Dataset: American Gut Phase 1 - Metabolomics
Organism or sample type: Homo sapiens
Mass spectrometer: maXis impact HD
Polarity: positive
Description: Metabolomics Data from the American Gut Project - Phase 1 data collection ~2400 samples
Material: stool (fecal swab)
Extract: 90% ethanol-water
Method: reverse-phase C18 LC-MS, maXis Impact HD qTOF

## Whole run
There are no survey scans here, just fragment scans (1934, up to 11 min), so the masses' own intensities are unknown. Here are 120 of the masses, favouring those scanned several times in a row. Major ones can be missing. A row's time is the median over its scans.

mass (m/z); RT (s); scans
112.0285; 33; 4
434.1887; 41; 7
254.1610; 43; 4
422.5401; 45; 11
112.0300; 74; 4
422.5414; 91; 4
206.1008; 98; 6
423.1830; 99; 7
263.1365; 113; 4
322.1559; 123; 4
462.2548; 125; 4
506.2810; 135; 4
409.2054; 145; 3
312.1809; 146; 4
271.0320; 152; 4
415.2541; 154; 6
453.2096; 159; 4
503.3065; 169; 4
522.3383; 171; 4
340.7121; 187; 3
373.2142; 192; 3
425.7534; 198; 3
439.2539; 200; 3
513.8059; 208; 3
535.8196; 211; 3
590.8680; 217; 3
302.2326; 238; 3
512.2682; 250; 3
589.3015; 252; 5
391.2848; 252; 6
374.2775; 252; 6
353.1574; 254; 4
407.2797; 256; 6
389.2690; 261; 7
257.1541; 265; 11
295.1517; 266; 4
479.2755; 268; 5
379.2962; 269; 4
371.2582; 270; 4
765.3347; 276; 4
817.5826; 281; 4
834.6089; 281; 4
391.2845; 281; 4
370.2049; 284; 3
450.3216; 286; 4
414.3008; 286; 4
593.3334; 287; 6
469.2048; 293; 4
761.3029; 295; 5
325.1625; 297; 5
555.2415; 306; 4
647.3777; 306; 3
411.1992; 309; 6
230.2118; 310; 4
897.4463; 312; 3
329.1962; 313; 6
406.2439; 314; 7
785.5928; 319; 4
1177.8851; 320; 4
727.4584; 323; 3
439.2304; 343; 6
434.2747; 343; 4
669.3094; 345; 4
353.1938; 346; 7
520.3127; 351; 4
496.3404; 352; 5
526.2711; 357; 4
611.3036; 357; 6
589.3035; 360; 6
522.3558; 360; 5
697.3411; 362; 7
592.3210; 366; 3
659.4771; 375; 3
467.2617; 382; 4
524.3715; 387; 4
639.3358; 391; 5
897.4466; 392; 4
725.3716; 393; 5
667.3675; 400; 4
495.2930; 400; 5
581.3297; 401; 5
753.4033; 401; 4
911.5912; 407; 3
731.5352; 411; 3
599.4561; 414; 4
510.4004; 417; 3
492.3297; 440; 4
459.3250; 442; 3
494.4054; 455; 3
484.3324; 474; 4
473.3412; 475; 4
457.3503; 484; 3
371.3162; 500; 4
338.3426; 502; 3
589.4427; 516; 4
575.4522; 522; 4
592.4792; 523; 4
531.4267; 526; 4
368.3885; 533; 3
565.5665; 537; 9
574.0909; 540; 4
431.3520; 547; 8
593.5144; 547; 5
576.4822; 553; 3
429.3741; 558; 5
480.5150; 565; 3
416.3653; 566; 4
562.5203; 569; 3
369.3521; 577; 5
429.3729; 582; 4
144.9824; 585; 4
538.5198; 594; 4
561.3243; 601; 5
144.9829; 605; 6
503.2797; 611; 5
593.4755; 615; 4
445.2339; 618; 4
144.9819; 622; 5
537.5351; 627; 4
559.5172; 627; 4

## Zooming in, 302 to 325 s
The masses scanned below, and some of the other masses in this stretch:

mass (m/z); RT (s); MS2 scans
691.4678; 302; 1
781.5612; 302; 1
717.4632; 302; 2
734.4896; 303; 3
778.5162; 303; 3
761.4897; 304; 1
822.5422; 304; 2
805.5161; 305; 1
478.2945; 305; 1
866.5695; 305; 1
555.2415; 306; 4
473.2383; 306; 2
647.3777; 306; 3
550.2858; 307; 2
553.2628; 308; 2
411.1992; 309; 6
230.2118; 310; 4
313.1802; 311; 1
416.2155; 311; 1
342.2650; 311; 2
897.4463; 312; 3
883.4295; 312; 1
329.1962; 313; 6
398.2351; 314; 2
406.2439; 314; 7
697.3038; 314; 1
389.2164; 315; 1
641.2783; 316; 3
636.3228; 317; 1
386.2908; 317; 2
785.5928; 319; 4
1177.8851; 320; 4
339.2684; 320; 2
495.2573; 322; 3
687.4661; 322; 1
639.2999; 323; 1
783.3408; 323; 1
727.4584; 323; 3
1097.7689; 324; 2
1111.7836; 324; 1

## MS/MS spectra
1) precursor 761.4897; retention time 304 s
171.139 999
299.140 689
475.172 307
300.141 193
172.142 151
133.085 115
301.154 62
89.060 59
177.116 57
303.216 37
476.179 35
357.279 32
Assigned ions: 171.139 C10H19O2+, 89.060 C4H9O2+. Best ion formula, uncertain: C36H73O16+.

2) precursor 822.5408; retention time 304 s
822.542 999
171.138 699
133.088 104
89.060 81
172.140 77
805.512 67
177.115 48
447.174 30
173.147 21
Peaks explained: 171.138 C10H19O2+, 89.060 C4H9O2+. [M+NH4]+ of C38H76O17, probably CCCCCCCC(=O)OCCOCCOCCOCCOCCOCCOCCOCCOCCOCCOCCOCCOCCOCCOCCO. Confidence 0.71. Class: Fatty Acyls.
Chance of each structure for C38H76O17 [M+NH4]+:
CCCCCCCC(=O)OCCOCCOCCOCCOCCOCCOCCOCCOCCOCCOCCOCCOCCOCCOCCO 0.71
CCCCC(CC)C(=O)OCCOCCOCCOCCOCCOCCOCCOCCOCCOCCOCCOCCOCCOCCOCCO 0.04
none of these 0.25

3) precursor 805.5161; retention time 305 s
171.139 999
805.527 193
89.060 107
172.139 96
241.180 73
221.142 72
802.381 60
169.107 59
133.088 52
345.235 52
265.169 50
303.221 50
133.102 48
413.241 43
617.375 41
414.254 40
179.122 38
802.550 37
Comes out with scan 2, and together they fit one molecule, C38H76O17, as [M+NH4]+ there and [M+H]+ here. The ion is then C38H77O17+.
Chance of each structure for C38H76O17 [M+H]+:
CCCCC(CC)C(=O)OCCOCCOCCOCCOCCOCCOCCOCCOCCOCCOCCOCCOCCOCCOCCO 0.14
CCCCCCCC(=O)OCCOCCOCCOCCOCCOCCOCCOCCOCCOCCOCCOCCOCCOCCOCCO 0.07
none of these 0.79

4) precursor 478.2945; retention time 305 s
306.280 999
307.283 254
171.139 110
Best ion formula, uncertain: C23H45NO7P+. Confidence 0.57.
Chance of each structure for C23H44NO7P [M+H]+:
GP-NAE 18:2, CCCCCC=CCC=CCCCCCCCC(=O)NCCOP(=O)(O)OCC(O)CO 0.21
CCCCCC=CCC=CCCCCCCCC(=O)C(CN)OP(=O)(O)OCC(O)CO 0.04
none of these 0.75

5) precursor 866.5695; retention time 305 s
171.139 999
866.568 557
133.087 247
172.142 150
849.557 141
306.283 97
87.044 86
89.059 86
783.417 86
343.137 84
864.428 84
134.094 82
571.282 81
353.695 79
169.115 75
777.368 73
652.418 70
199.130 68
Best ion formula, uncertain: C40H84NO18+. This scan alone may not settle the call.

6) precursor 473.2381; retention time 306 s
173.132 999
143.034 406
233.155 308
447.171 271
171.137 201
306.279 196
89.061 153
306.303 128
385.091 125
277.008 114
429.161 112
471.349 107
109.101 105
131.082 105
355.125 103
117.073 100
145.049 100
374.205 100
Fragments: 173.132 C13H17+, 145.049 C6H9O4+, 143.034 C6H7O4+, 109.101 C8H13+. Best ion formula, uncertain: C23H37O10+.

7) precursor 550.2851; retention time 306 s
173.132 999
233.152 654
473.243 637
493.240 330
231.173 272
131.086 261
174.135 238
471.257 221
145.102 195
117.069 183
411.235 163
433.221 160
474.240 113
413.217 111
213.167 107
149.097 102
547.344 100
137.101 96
Best ion formula, uncertain: C25H44NO12+. This scan alone may not settle the call.

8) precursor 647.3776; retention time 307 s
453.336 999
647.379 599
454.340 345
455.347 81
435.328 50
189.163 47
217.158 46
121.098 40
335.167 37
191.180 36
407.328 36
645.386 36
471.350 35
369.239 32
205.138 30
[M+H]+ of C36H54O10; a weak lead is CC1(C(=O)O)CCC2(C)CCC3(C)C(=CC(=O)C4C5(C)CCC(OC6OC(C(=O)O)C(O)C(O)C6O)C(C)(C)C5CCC43C)C2C1 or something close to it. Confidence 0.51.
Chance of each structure for C36H54O10 [M+H]+:
CC1(C(=O)O)CCC2(C)CCC3(C)C(=CC(=O)C4C5(C)CCC(OC6OC(C(=O)O)C(O)C(O)C6O)C(C)(C)C5CCC43C)C2C1 0.11
CC1(C)CCC2(C(=O)O)CCC3(C)C(=CCC4C5(C)CCC(OC6OC7C(O)C(=O)OC7C6O)C(C)(CO)C5CCC43C)C2C1O 0.03
none of these 0.86

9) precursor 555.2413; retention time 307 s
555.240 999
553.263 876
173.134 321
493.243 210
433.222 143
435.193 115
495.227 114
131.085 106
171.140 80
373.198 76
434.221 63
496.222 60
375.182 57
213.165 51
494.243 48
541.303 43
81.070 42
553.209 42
Best ion formula, uncertain: C25H40NaO12+. This scan alone may not settle the call.

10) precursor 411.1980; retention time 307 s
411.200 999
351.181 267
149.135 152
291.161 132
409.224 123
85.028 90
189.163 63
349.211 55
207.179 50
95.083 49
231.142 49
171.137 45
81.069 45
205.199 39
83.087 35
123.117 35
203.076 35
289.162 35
Best ion formula, uncertain: C19H32NaO8+. This scan alone may not settle the call.

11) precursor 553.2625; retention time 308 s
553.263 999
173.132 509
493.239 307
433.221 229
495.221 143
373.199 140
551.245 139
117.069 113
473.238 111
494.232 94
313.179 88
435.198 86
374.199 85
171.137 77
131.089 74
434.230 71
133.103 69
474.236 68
The ion is C26H42NaO11+. This scan alone may not settle the call. Confidence 0.90.

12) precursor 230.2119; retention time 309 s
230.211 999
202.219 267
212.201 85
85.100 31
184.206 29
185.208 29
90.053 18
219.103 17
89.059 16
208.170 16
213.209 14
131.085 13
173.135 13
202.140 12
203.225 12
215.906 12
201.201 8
The ion is C13H28NO2+. This scan alone may not settle the call.

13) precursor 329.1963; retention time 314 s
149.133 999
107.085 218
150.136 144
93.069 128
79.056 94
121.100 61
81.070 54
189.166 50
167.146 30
The ion is C17H29O6+. This scan alone may not settle the call. Confidence 0.91.

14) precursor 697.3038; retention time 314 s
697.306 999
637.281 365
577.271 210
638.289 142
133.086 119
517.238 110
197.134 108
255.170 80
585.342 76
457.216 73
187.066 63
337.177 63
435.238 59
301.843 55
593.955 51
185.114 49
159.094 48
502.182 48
Best ion formula, uncertain: C32H50NaO15+. This scan alone may not settle the call.

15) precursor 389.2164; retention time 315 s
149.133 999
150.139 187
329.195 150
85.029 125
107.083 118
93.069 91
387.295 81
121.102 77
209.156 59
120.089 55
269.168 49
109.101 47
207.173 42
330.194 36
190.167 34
C19H33O8+; most likely C19H32O8 as [M+H]+. No structure assigned. Confidence 0.83.
Chance of each structure for C19H32O8 [M+H]+:
Rehmaionoside C, CC(=O)C=CC1(O)C(C)(C)CCCC1(C)OC1OC(CO)C(O)C(O)C1O 0.13
CC(=O)OC1CC2C(COC3OC(CO)C(O)C(O)C3O)CC1(C)C2(C)C (in silico) 0.04
none of these 0.83

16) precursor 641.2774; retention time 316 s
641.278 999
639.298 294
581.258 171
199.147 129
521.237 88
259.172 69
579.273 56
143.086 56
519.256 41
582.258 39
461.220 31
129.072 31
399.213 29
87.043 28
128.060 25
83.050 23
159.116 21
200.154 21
Best ion formula, uncertain: C29H46NaO14+. This scan alone may not settle the call.

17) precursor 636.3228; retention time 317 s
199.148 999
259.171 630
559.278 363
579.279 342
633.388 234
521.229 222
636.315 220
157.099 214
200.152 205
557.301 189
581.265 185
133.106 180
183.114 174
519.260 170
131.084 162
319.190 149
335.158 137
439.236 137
Best ion formula, uncertain: C29H50NO14+. This ion alone may not settle the call.

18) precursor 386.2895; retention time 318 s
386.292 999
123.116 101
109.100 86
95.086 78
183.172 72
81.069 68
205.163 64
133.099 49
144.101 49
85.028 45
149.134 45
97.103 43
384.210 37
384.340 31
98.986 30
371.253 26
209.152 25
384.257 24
CAR 14:1;O, C21H39NO5, [M+H]+; acylcarnitine by its class-specific fragments.

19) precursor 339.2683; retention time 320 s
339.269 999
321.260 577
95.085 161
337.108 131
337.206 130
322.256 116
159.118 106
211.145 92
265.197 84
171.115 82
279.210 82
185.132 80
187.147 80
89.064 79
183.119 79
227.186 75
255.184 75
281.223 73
Best ion formula, uncertain: C24H35O+. This scan alone may not settle the call.

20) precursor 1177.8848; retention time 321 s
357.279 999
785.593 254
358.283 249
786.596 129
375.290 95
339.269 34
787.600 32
Best ion formula, uncertain: C71H122N2O9P+. This scan alone may not settle the call. Confidence 0.71.

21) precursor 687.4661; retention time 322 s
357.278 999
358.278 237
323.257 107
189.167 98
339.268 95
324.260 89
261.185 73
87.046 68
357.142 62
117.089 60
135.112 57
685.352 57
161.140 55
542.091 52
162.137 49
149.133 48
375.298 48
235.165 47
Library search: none. No confident formula. Fragments with one fitting formula: 161.140 C6H17N4O+, 135.112 C5H15N2O2+.

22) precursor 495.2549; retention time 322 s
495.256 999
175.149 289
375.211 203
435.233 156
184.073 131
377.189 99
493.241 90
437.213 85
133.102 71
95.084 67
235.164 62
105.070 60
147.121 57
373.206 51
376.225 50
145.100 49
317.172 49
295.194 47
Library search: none. No confident formula. Precursor loses C2H4O2 to 435.233. Fragments with one fitting formula: 105.070 C8H9+.

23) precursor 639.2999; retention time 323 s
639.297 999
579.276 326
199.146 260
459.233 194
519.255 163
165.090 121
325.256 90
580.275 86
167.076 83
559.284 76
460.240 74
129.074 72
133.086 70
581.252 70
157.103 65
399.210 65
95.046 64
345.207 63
Best ion formula, uncertain: C30H48NaO13+. This scan alone may not settle the call.

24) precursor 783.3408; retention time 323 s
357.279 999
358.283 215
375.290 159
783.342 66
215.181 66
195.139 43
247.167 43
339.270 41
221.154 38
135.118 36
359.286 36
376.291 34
Best ion formula, uncertain: C36H56NaO17+. This scan alone may not settle the call. Confidence 0.82.

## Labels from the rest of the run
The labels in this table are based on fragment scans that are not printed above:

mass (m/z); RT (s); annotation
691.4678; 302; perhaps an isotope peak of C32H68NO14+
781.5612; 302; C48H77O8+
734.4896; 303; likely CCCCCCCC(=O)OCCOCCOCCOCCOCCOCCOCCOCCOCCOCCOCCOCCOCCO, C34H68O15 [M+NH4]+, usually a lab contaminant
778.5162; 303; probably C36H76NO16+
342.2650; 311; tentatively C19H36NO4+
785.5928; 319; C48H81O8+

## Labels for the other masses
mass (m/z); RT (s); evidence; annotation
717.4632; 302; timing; probably [M+H]+ of the molecule that gives 734.4896 (C34H68O15), usually a lab contaminant
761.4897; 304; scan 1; tentatively C36H73O16+
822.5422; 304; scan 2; likely CCCCCCCC(=O)OCCOCCOCCOCCOCCOCCOCCOCCOCCOCCOCCOCCOCCOCCOCCO, C38H76O17 [M+NH4]+, usually a lab contaminant
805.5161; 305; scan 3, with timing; probably [M+H]+ of the molecule that gives 822.5422 (C38H76O17), usually a lab contaminant
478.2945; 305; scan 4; tentatively C23H45NO7P+
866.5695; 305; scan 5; tentatively C40H84NO18+
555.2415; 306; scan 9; tentatively C25H40NaO12+
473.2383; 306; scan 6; tentatively C23H37O10+
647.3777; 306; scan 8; tentatively CC1(C(=O)O)CCC2(C)CCC3(C)C(=CC(=O)C4C5(C)CCC(OC6OC(C(=O)O)C(O)C(O)C6O)C(C)(C)C5CCC43C)C2C1 or an isomer, C36H54O10 [M+H]+
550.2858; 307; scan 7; tentatively C25H44NO12+
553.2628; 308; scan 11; probably C26H42NaO11+
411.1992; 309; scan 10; tentatively C19H32NaO8+
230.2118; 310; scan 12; probably C13H28NO2+
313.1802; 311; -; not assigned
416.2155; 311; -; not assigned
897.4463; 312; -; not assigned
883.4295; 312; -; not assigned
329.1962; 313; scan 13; probably C17H29O6+
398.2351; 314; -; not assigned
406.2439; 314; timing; probably [M+NH4]+ of the molecule that gives 389.2164 (C19H32O8)
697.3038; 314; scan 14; tentatively C32H50NaO15+
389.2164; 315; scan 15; probably C19H32O8 [M+H]+
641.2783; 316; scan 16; tentatively C29H46NaO14+
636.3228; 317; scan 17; tentatively C29H50NO14+
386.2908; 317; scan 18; CAR 14:1;O, C21H39NO5 [M+H]+
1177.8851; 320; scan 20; tentatively C71H122N2O9P+
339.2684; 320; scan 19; tentatively C24H35O+
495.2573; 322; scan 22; not assigned
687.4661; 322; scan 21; not assigned
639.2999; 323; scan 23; tentatively C30H48NaO13+
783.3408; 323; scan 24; tentatively C36H56NaO17+
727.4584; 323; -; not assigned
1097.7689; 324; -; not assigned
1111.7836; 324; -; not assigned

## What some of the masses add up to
- At 303 s, 2 masses probably come from one molecule, likely CCCCCCCC(=O)OCCOCCOCCOCCOCCOCCOCCOCCOCCOCCOCCOCCOCCO (C34H68O15), usually a lab contaminant: 734.4896 [M+NH4]+ and 717.4632 [M+H]+.
- At 304 s, 2 masses probably come from one molecule, likely CCCCCCCC(=O)OCCOCCOCCOCCOCCOCCOCCOCCOCCOCCOCCOCCOCCOCCOCCO (C38H76O17), usually a lab contaminant: 822.5422 [M+NH4]+ and 805.5161 [M+H]+.
- At 315 s, 2 masses probably come from one molecule, C19H32O8: 389.2164 [M+H]+ and 406.2439 [M+NH4]+.